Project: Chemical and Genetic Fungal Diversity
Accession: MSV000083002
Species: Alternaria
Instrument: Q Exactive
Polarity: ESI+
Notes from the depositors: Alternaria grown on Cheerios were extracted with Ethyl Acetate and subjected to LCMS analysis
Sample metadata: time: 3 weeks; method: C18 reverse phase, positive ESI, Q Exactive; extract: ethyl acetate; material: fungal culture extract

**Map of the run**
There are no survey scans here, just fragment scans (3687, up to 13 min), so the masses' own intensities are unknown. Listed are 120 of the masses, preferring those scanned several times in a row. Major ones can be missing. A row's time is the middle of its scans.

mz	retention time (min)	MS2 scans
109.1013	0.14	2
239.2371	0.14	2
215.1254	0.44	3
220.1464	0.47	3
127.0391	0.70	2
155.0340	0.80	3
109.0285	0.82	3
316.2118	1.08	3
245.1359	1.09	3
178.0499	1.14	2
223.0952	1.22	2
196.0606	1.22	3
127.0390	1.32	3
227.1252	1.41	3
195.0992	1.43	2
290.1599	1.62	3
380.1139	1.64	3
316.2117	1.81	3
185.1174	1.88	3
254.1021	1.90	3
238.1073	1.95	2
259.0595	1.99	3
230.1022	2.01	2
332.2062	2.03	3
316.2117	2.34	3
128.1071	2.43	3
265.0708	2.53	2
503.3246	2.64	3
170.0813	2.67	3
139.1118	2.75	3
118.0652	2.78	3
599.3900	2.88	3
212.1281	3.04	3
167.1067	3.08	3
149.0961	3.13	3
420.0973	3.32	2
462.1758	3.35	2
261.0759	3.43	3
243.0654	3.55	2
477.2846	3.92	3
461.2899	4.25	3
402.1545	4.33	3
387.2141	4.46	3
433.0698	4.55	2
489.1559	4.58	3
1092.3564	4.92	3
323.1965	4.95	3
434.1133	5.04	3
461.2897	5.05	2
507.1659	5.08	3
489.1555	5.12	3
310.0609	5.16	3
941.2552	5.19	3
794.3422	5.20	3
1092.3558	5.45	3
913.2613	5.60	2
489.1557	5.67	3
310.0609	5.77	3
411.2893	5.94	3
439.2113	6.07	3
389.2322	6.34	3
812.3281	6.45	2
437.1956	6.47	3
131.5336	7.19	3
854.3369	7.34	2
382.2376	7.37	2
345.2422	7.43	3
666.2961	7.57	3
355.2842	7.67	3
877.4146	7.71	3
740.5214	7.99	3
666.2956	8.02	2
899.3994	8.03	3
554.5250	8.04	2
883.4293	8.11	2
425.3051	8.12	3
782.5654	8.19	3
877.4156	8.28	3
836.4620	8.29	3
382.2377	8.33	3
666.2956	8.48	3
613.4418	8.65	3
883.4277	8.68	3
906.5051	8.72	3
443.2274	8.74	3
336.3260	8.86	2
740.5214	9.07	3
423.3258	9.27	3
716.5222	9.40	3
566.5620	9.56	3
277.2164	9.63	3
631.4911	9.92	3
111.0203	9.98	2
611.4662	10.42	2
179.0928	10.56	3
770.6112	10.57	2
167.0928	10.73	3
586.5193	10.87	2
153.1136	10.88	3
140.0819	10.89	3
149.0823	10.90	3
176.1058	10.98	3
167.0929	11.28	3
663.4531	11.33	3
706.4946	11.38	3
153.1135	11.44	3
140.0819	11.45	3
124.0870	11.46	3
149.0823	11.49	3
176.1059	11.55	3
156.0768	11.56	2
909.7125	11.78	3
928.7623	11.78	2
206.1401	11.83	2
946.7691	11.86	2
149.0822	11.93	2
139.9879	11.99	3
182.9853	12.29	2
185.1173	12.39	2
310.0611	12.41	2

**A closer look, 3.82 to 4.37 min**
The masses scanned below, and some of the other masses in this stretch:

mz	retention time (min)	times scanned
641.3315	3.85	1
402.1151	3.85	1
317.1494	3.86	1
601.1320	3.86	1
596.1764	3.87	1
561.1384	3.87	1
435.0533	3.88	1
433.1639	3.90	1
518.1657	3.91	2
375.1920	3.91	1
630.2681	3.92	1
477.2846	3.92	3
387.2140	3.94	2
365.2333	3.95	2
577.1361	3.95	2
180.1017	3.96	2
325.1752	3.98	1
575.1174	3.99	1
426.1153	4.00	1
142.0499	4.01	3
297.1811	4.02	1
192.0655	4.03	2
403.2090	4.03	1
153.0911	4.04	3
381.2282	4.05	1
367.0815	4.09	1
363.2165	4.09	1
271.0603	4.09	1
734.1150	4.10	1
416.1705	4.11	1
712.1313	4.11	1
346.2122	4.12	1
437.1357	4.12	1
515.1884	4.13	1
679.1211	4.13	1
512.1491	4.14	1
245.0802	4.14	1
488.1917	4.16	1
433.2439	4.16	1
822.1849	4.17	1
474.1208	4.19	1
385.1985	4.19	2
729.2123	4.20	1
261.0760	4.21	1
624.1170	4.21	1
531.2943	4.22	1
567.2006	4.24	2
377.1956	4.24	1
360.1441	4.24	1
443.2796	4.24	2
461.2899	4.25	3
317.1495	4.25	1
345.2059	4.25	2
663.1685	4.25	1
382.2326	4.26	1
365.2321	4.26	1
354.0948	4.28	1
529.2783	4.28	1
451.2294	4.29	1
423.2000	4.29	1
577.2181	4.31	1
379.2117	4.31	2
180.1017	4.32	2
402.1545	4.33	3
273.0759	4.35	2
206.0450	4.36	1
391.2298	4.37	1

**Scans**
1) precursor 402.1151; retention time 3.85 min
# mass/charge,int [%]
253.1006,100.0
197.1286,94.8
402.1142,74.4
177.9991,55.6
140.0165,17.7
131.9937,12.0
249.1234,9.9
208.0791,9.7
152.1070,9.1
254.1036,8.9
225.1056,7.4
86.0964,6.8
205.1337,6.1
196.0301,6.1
Ranked ion formulas (unconfirmed): C16H24N3O5S2+ 0.69. Top candidate: [M+H]+ of C16H23N3O5S2. Under C16H24N3O5S2+: assigned product ions: 253.1006 C12H17N2O2S+, 249.1234 C13H17N2O3+, 225.1056 C11H17N2OS+, 208.0791 C11H14NOS+, 205.1337 C12H17N2O+, 197.1286 C10H17N2O2+, 177.9991 C5H8NO2S2+, 152.1070 C9H14NO+, 140.0165 C6H6NOS+, 86.0964 C5H12N+.

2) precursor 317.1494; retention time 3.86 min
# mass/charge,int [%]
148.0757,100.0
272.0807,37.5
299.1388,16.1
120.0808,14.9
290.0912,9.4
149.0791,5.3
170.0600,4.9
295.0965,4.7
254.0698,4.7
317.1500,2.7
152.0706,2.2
Ion formula probably C17H21N2O4+. Confidence 0.81.
Annotated peaks:
  120.0808: C8H10N+
  148.0757: C9H10NO+
  170.0600: C11H8NO+
  299.1388: C17H19N2O3+
  317.1500: C17H21N2O4+ (precursor)

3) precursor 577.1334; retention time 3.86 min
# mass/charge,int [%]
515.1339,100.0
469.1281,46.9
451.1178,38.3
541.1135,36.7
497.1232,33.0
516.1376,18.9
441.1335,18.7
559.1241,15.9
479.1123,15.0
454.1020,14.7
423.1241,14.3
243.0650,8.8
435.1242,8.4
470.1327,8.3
Tentatively COc1cc(O)c2c(c1)C1=C(c3c(O)c(O)cc(C)c3-c3cc(OC)cc(O)c3C(=O)O)C(=O)C(O)=CC1(C)OC2=O (C30H24O12, [M+H]+). Confidence 0.57.
Structure candidates for C30H24O12 [M+H]+, most likely first:
  COc1cc(O)c2c(c1)C1=C(c3c(O)c(O)cc(C)c3-c3cc(OC)cc(O)c3C(=O)O)C(=O)C(O)=CC1(C)OC2=O (0.57)
  something else (0.43)
Annotated peaks:
  243.0650: C14H11O4+
  423.1241: C27H19O5+
  435.1242: C28H19O5+
  441.1335: C27H21O6+
  451.1178: C28H19O6+
  469.1281: C28H21O7+
  479.1123: C29H19O7+
  497.1232: C29H21O8+
  515.1339: C29H23O9+
  541.1135: C30H21O10+
  559.1241: C30H23O11+

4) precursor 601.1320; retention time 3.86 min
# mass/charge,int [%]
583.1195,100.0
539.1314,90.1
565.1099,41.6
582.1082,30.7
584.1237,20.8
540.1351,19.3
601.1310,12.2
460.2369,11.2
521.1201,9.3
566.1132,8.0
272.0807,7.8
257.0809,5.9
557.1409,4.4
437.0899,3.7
Ion C30H26NaO12+, likely [M+Na]+ of C30H26O12; structure open. Confidence 0.96.
Structure candidates for C30H26O12 [M+Na]+, most likely first:
  COc1cc(O)c(C(=O)O)c(-c2c(C)cc(O)c(O)c2-c2c(O)c(O)cc(C)c2-c2cc(OC)cc(O)c2C(=O)O)c1 (0.35)
  something else (0.65)
Annotated peaks:
  257.0809: C15H13O4+
  521.1201: C29H22NaO8+
  539.1314: C29H24NaO9+
  557.1409: C29H26NaO10+
  583.1195: C30H24NaO11+
  601.1310: C30H26NaO12+ (precursor)

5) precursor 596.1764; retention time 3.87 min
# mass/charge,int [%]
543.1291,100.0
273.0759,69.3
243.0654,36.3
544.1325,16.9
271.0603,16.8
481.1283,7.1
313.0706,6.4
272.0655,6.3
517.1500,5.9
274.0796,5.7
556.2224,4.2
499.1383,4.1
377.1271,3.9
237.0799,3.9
Comes out with scan 4, and together they fit one molecule, C30H26O12, as [M+Na]+ there and [M+NH4]+ here. That would make the ion C30H30NO12+.
Annotated peaks:
  243.0654: C14H11O4+
  271.0603: C15H11O5+
  273.0759: C15H13O5+
  313.0706: C17H13O6+
  481.1283: C29H21O7+
  499.1383: C29H23O8+
  517.1500: C29H25O9+
  543.1291: C30H23O10+

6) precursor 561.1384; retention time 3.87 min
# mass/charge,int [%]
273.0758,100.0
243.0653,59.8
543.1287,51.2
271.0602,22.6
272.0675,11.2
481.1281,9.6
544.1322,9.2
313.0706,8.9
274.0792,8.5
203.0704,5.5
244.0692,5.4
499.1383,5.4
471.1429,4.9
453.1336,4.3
Ion C30H25O11+, likely [M+H]+ of C30H24O11; structure open. Confidence 0.99.
Annotated peaks:
  203.0704: C12H11O3+
  243.0653: C14H11O4+
  271.0602: C15H11O5+
  272.0675: C15H12O5+•
  273.0758: C15H13O5+
  313.0706: C17H13O6+
  453.1336: C28H21O6+
  471.1429: C28H23O7+
  481.1281: C29H21O7+
  499.1383: C29H23O8+
  543.1287: C30H23O10+

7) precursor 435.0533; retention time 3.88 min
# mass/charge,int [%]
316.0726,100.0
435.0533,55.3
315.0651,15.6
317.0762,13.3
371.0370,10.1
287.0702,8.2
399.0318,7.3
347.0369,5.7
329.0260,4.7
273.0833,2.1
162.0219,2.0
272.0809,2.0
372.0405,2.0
Ion formula probably C23H15O7S+. This ion alone may not settle the call. Confidence 0.76.
Annotated peaks:
  287.0702: C19H11O3+
  315.0651: C20H11O4+
  316.0726: C20H12O4+•
  347.0369: C20H11O4S+
  435.0533: C23H15O7S+ (precursor)

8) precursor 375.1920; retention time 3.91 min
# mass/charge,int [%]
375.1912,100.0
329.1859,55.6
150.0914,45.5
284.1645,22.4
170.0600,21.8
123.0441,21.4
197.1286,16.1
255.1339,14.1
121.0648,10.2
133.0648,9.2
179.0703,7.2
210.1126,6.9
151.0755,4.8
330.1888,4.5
Ion C20H27N2O5+, likely [M+H]+ of C20H26N2O5; structure open. Confidence 0.85.
Annotated peaks:
  121.0648: C8H9O+
  123.0441: C7H7O2+
  133.0648: C9H9O+
  150.0914: C9H12NO+
  151.0755: C9H11O2+
  170.0600: C11H8NO+
  179.0703: C10H11O3+
  197.1286: C10H17N2O2+
  210.1126: C11H16NO3+
  255.1339: C12H19N2O4+
  284.1645: C18H22NO2+
  329.1859: C19H25N2O3+
  375.1912: C20H27N2O5+ (precursor)

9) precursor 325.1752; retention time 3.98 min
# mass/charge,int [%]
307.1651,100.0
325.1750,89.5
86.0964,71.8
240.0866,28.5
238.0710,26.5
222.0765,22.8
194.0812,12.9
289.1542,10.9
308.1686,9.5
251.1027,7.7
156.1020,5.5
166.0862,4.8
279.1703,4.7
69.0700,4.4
Ion C16H25N2O5+, likely [M+H]+ of C16H24N2O5; structure open. Confidence 0.74.
Annotated peaks:
  69.0700: C5H9+
  86.0964: C5H12N+
  156.1020: C8H14NO2+
  166.0862: C9H12NO2+
  194.0812: C10H12NO3+
  222.0765: C11H12NO4+
  238.0710: C11H12NO5+
  240.0866: C11H14NO5+
  251.1027: C12H15N2O4+
  279.1703: C15H23N2O3+
  289.1542: C16H21N2O3+
  307.1651: C16H23N2O4+
  325.1750: C16H25N2O5+ (precursor)

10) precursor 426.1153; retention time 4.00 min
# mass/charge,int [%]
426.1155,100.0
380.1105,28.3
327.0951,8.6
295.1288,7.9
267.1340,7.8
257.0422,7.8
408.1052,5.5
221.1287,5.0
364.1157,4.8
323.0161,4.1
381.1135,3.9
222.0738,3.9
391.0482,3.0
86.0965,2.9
Ion C20H21NNaO8+, likely [M+Na]+ of C20H21NO8; structure open. This ion alone may not settle the call. Confidence 0.82.
Annotated peaks:
  86.0965: C5H12N+
  222.0738: C9H13NNaO4+
  257.0422: C12H10NaO5+
  323.0161: C15H8NaO7+
  327.0951: C14H17NO8+•
  364.1157: C19H19NNaO5+
  380.1105: C19H19NNaO6+
  408.1052: C20H19NNaO7+
  426.1155: C20H21NNaO8+ (precursor)

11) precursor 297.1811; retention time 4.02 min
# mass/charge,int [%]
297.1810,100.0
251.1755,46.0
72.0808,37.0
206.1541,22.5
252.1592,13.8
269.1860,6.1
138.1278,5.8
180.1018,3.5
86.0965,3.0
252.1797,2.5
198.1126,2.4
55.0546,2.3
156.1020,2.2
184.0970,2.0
Ion formula C15H25N2O4+; adduct and structure open. Confidence 0.99.
Annotated peaks:
  55.0546: C4H7+
  72.0808: C4H10N+
  86.0965: C5H12N+
  138.1278: C9H16N+
  156.1020: C8H14NO2+
  180.1018: C10H14NO2+
  184.0970: C9H14NO3+
  198.1126: C10H16NO3+
  206.1541: C13H20NO+
  251.1755: C14H23N2O2+
  252.1592: C14H22NO3+
  269.1860: C14H25N2O3+
  297.1810: C15H25N2O4+ (precursor)

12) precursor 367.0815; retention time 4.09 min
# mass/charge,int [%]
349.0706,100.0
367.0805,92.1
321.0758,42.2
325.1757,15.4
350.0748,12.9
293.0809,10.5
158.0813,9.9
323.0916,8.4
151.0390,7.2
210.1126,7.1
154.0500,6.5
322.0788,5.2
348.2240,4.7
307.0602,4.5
Ion C20H15O7+, likely [M+H]+ of C20H14O7; structure open. Confidence 0.85.
Annotated peaks:
  151.0390: C8H7O3+
  293.0809: C18H13O4+
  307.0602: C18H11O5+
  321.0758: C19H13O5+
  323.0916: C19H15O5+
  349.0706: C20H13O6+
  367.0805: C20H15O7+ (precursor)

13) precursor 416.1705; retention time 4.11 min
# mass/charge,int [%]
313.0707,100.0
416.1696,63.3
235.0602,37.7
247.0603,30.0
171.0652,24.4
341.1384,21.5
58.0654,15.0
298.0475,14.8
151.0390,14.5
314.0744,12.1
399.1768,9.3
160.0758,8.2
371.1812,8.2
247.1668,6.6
Ion formula probably C22H26NO7+. This scan alone may not settle the call. Confidence 0.71.
Annotated peaks:
  58.0654: C3H8N+
  151.0390: C8H7O3+
  160.0758: C10H10NO+
  171.0652: C8H11O4+
  235.0602: C12H11O5+
  247.0603: C13H11O5+
  298.0475: C16H10O6+•
  313.0707: C17H13O6+
  341.1384: C20H21O5+
  416.1696: C22H26NO7+ (precursor)

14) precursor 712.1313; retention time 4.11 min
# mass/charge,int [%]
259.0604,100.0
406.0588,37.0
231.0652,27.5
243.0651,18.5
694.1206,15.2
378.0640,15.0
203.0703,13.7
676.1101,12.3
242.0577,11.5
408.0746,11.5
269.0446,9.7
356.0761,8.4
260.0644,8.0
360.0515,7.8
Losses from the precursor: H2O to 694.1206, 2 H2O to 676.1101.

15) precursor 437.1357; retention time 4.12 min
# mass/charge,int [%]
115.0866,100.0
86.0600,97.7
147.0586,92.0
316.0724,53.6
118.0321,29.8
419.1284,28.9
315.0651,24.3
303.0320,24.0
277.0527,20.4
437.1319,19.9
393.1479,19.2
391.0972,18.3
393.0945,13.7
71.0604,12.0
Ranked ion formulas (unconfirmed): C18H26N2NaO7S+ 0.38. Small ions: 115.0866 C5H11N2O+, 86.0600 C4H8NO+, 71.0604 C3H7N2+.

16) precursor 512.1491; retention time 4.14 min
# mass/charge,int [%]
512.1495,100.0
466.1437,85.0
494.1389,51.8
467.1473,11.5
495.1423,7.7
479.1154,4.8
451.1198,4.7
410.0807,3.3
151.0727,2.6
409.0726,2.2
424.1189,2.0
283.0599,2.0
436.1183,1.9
Level 4: C23H19F2N7O5 | [M+H]+.
Annotated peaks:
  466.1437: C22H18F2N7O3+
  494.1389: C23H18F2N7O4+
  512.1495: C23H20F2N7O5+ (precursor)

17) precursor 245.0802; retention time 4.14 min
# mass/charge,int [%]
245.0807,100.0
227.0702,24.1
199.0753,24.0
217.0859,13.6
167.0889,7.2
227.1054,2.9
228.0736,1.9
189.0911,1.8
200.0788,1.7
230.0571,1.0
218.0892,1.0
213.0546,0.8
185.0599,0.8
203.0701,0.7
Ion formula C14H13O4+; adduct and structure open. Confidence 1.00.
Annotated peaks:
  189.0911: C12H13O2+
  199.0753: C13H11O2+
  217.0859: C13H13O3+
  227.0702: C14H11O3+
  245.0807: C14H13O4+ (precursor)

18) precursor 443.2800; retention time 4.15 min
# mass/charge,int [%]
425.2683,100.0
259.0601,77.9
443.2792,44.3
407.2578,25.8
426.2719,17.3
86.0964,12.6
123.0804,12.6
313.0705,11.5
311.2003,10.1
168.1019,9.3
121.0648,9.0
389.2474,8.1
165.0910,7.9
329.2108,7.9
The ion is best explained as C27H39O5+.
Annotated peaks:
  121.0648: C8H9O+
  123.0804: C8H11O+
  165.0910: C10H13O2+
  259.0601: C14H11O5+
  311.2003: C21H27O2+
  329.2108: C21H29O3+
  389.2474: C27H33O2+
  407.2578: C27H35O3+
  425.2683: C27H37O4+
  443.2792: C27H39O5+ (precursor)

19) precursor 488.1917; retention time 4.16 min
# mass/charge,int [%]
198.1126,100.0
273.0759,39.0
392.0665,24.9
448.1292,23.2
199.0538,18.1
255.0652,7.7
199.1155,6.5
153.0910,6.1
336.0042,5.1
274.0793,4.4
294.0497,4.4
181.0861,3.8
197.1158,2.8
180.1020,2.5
Ion formula probably C25H30NO9+. Confidence 0.59.
Annotated peaks:
  153.0910: C9H13O2+
  198.1126: C10H16NO3+
  255.0652: C15H11O4+
  273.0759: C15H13O5+

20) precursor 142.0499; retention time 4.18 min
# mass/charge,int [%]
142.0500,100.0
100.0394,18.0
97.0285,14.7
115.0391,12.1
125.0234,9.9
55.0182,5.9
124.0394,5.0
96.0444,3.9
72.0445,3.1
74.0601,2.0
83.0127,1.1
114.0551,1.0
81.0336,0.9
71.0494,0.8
Ion C6H8NO3+, likely [M+H]+ of C6H7NO3; structure open. Confidence 0.86.
Structure candidates for C6H7NO3 [M+H]+, most likely first:
  azepane-2,4,5-trione, O=C1CC(=O)C(=O)CCN1 (0.06)
  4-acetyl-3-hydroxy-1,2-dihydropyrrol-5-one, CC(=O)C1=C(O)CNC1=O (0.04)
  4-hydroxy-6-oxo-2,3-dihydro-1H-pyridine-5-carbaldehyde, O=CC1=C(O)CCNC1=O (0.03)
  3-acetyl-4-hydroxy-1,2-dihydropyrrol-5-one, CC(=O)C1=C(O)C(=O)NC1 (0.03)
  something else (0.84)
Annotated peaks:
  55.0182: C3H3O+
  71.0494: C4H7O+
  72.0445: C3H6NO+
  81.0336: C5H5O+
  83.0127: C4H3O2+
  96.0444: C5H6NO+
  97.0285: C5H5O2+
  100.0394: C4H6NO2+
  114.0551: C5H8NO2+
  115.0391: C5H7O3+
  124.0394: C6H6NO2+
  125.0234: C6H5O3+
  142.0500: C6H8NO3+ (precursor)

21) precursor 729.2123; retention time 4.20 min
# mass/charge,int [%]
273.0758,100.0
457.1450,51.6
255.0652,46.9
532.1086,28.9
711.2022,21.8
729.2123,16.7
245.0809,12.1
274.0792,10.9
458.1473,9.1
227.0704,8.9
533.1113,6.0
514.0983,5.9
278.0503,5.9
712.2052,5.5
Ranked ion formulas (unconfirmed): C34H37N2O16+ 0.27. Losses from the precursor: H2O to 711.2022.

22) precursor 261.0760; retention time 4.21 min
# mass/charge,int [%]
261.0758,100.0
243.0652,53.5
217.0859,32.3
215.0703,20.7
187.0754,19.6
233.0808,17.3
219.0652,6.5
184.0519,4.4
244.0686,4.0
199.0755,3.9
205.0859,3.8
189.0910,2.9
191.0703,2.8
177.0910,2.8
Ion C14H13O5+, likely [M+H]+ of C14H12O5; structure open. Confidence 0.89.
Structure candidates, most likely first:
  1-deoxyrubralactone, COc1cc(O)c2c(=O)oc3c(c2c1)C(C)CC3=O as [M+H]+ (0.09)
  Alternarienonic acid, COc1cc(O)c(C(=O)O)c(C2=C(C)CC(O)C2=O)c1 as [M+H-H2O]+ (0.07)
  something else (0.84)
Annotated peaks:
  177.0910: C11H13O2+
  187.0754: C12H11O2+
  189.0910: C12H13O2+
  191.0703: C11H11O3+
  199.0755: C13H11O2+
  205.0859: C12H13O3+
  215.0703: C13H11O3+
  217.0859: C13H13O3+
  219.0652: C12H11O4+
  233.0808: C13H13O4+
  243.0652: C14H11O4+
  261.0758: C14H13O5+ (precursor)

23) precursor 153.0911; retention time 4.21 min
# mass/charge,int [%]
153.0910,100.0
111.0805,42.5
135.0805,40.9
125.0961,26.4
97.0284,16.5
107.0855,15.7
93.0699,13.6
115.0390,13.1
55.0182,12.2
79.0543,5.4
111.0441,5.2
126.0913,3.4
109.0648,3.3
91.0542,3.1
Ion formula C9H13O2+; adduct and structure open. Confidence 1.00.
Annotated peaks:
  55.0182: C3H3O+
  79.0543: C6H7+
  91.0542: C7H7+
  93.0699: C7H9+
  97.0284: C5H5O2+
  107.0855: C8H11+
  109.0648: C7H9O+
  111.0441: C6H7O2+
  111.0805: C7H11O+
  125.0961: C8H13O+
  135.0805: C9H11O+
  153.0910: C9H13O2+ (precursor)

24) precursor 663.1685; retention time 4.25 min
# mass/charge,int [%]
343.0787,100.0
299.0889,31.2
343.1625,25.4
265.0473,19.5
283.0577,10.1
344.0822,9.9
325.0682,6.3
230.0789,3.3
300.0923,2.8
Ion formula C32H32NaO14+; adduct and structure open. Confidence 0.98.
Annotated peaks:
  265.0473: C14H10NaO4+
  283.0577: C14H12NaO5+
  299.0889: C15H16NaO5+
  325.0682: C16H14NaO6+
  343.0787: C16H16NaO7+

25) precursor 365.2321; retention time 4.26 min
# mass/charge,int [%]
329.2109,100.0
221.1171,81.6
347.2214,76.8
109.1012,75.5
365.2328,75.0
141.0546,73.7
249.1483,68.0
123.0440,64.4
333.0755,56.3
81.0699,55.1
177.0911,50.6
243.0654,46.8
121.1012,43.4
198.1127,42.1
Ion formula C21H33O5+; adduct and structure open. Confidence 1.00.
Annotated peaks:
  81.0699: C6H9+
  109.1012: C8H13+
  121.1012: C9H13+
  123.0440: C7H7O2+
  141.0546: C7H9O3+
  177.0911: C11H13O2+
  221.1171: C13H17O3+
  249.1483: C15H21O3+
  329.2109: C21H29O3+
  347.2214: C21H31O4+
  365.2328: C21H33O5+ (precursor)

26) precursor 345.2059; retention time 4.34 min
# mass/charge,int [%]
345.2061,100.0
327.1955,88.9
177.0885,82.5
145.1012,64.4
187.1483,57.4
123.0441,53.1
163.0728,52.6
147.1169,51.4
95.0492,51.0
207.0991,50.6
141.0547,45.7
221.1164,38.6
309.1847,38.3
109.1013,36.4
Ion formula C21H29O4+; adduct and structure open. Confidence 1.00.
Annotated peaks:
  95.0492: C6H7O+
  109.1013: C8H13+
  123.0441: C7H7O2+
  141.0547: C7H9O3+
  145.1012: C11H13+
  147.1169: C11H15+
  187.1483: C14H19+
  221.1164: C13H17O3+
  309.1847: C21H25O2+
  327.1955: C21H27O3+
  345.2061: C21H29O4+ (precursor)

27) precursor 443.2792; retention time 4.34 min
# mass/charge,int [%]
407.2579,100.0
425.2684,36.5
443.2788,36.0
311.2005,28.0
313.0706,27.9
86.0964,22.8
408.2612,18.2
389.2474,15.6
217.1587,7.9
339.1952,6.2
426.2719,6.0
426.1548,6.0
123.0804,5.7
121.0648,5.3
Precursor ion composition C27H39O5+; no structure assigned.
Annotated peaks:
  121.0648: C8H9O+
  123.0804: C8H11O+
  217.1587: C15H21O+
  311.2005: C21H27O2+
  339.1952: C22H27O3+
  389.2474: C27H33O2+
  407.2579: C27H35O3+
  425.2684: C27H37O4+
  443.2788: C27H39O5+ (precursor)

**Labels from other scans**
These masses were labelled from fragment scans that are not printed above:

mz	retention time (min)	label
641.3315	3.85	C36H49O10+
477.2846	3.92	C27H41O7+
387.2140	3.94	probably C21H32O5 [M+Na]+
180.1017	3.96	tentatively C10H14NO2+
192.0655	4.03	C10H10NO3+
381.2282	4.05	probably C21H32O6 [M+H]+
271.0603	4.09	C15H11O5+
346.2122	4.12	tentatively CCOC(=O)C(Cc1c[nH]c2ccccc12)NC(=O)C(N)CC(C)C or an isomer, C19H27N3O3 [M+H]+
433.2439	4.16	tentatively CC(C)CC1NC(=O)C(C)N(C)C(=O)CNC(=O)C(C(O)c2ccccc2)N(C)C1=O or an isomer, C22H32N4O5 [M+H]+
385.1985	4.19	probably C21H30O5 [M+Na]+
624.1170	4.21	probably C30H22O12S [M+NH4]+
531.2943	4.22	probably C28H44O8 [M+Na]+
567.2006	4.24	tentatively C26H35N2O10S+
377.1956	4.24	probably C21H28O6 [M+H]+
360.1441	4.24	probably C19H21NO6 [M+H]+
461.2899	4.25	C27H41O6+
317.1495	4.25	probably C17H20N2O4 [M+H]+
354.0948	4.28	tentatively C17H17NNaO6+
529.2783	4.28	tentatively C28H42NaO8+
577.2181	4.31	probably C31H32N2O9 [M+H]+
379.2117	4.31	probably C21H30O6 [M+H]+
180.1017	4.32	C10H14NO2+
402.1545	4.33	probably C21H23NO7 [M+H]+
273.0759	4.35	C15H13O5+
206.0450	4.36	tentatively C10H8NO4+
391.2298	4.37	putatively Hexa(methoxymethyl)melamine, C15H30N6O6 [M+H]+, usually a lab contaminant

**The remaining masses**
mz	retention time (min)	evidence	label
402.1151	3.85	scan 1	no label
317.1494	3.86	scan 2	tentatively C17H21N2O4+
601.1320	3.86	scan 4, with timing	probably [M+Na]+ of the molecule that gives 596.1764 (C30H26O12)
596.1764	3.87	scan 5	probably C30H26O12 [M+NH4]+
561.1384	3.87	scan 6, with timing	probably [M+H-H2O]+ of the molecule that gives 596.1764 (C30H26O12)
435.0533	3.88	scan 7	tentatively C23H15O7S+
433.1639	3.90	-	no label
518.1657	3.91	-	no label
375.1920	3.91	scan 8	probably C20H26N2O5 [M+H]+
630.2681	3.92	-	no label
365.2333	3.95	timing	probably [M+H]+ of the molecule that gives 387.2140 (C21H32O5)
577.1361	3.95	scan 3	tentatively COc1cc(O)c2c(c1)C1=C(c3c(O)c(O)cc(C)c3-c3cc(OC)cc(O)c3C(=O)O)C(=O)C(O)=CC1(C)OC2=O, C30H24O12 [M+H]+
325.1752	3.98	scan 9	probably C16H24N2O5 [M+H]+
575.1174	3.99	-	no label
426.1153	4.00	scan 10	probably C20H21NO8 [M+Na]+
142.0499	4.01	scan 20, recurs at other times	probably C6H7NO3 [M+H]+ (perhaps background, or a peak's tail)
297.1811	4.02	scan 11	C15H25N2O4+
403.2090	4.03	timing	probably [M+Na]+ of the molecule that gives 381.2282 (C21H32O6)
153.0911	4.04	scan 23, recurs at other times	C9H13O2+ (perhaps background, or a peak's tail)
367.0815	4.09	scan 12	probably C20H14O7 [M+H]+
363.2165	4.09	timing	probably [M+H-H2O]+ of the molecule that gives 381.2282 (C21H32O6)
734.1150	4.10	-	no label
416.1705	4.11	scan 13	tentatively C22H26NO7+
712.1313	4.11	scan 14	no label
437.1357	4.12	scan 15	no label
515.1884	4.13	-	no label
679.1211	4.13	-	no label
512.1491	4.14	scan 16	probably C23H19F2N7O5 [M+H]+
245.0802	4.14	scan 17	C14H13O4+
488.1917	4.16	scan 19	tentatively C25H30NO9+
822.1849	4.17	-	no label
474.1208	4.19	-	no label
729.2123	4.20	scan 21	no label
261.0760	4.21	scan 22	probably C14H12O5 [M+H]+
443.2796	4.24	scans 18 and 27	C27H39O5+
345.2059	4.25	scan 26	C21H29O4+
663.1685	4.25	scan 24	C32H32NaO14+
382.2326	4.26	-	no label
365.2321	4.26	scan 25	C21H33O5+
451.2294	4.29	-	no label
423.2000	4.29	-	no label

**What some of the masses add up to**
- At 3.87 min, 3 masses probably come from one molecule, C30H26O12: 596.1764 [M+NH4]+, 601.1320 [M+Na]+ and 561.1384 [M+H-H2O]+.
- At 3.94 min, 2 masses probably come from one molecule, C21H32O5: 387.2140 [M+Na]+ and 365.2333 [M+H]+.
- At 4.05 min, 3 masses probably come from one molecule, C21H32O6: 381.2282 [M+H]+, 403.2090 [M+Na]+ and 363.2165 [M+H-H2O]+.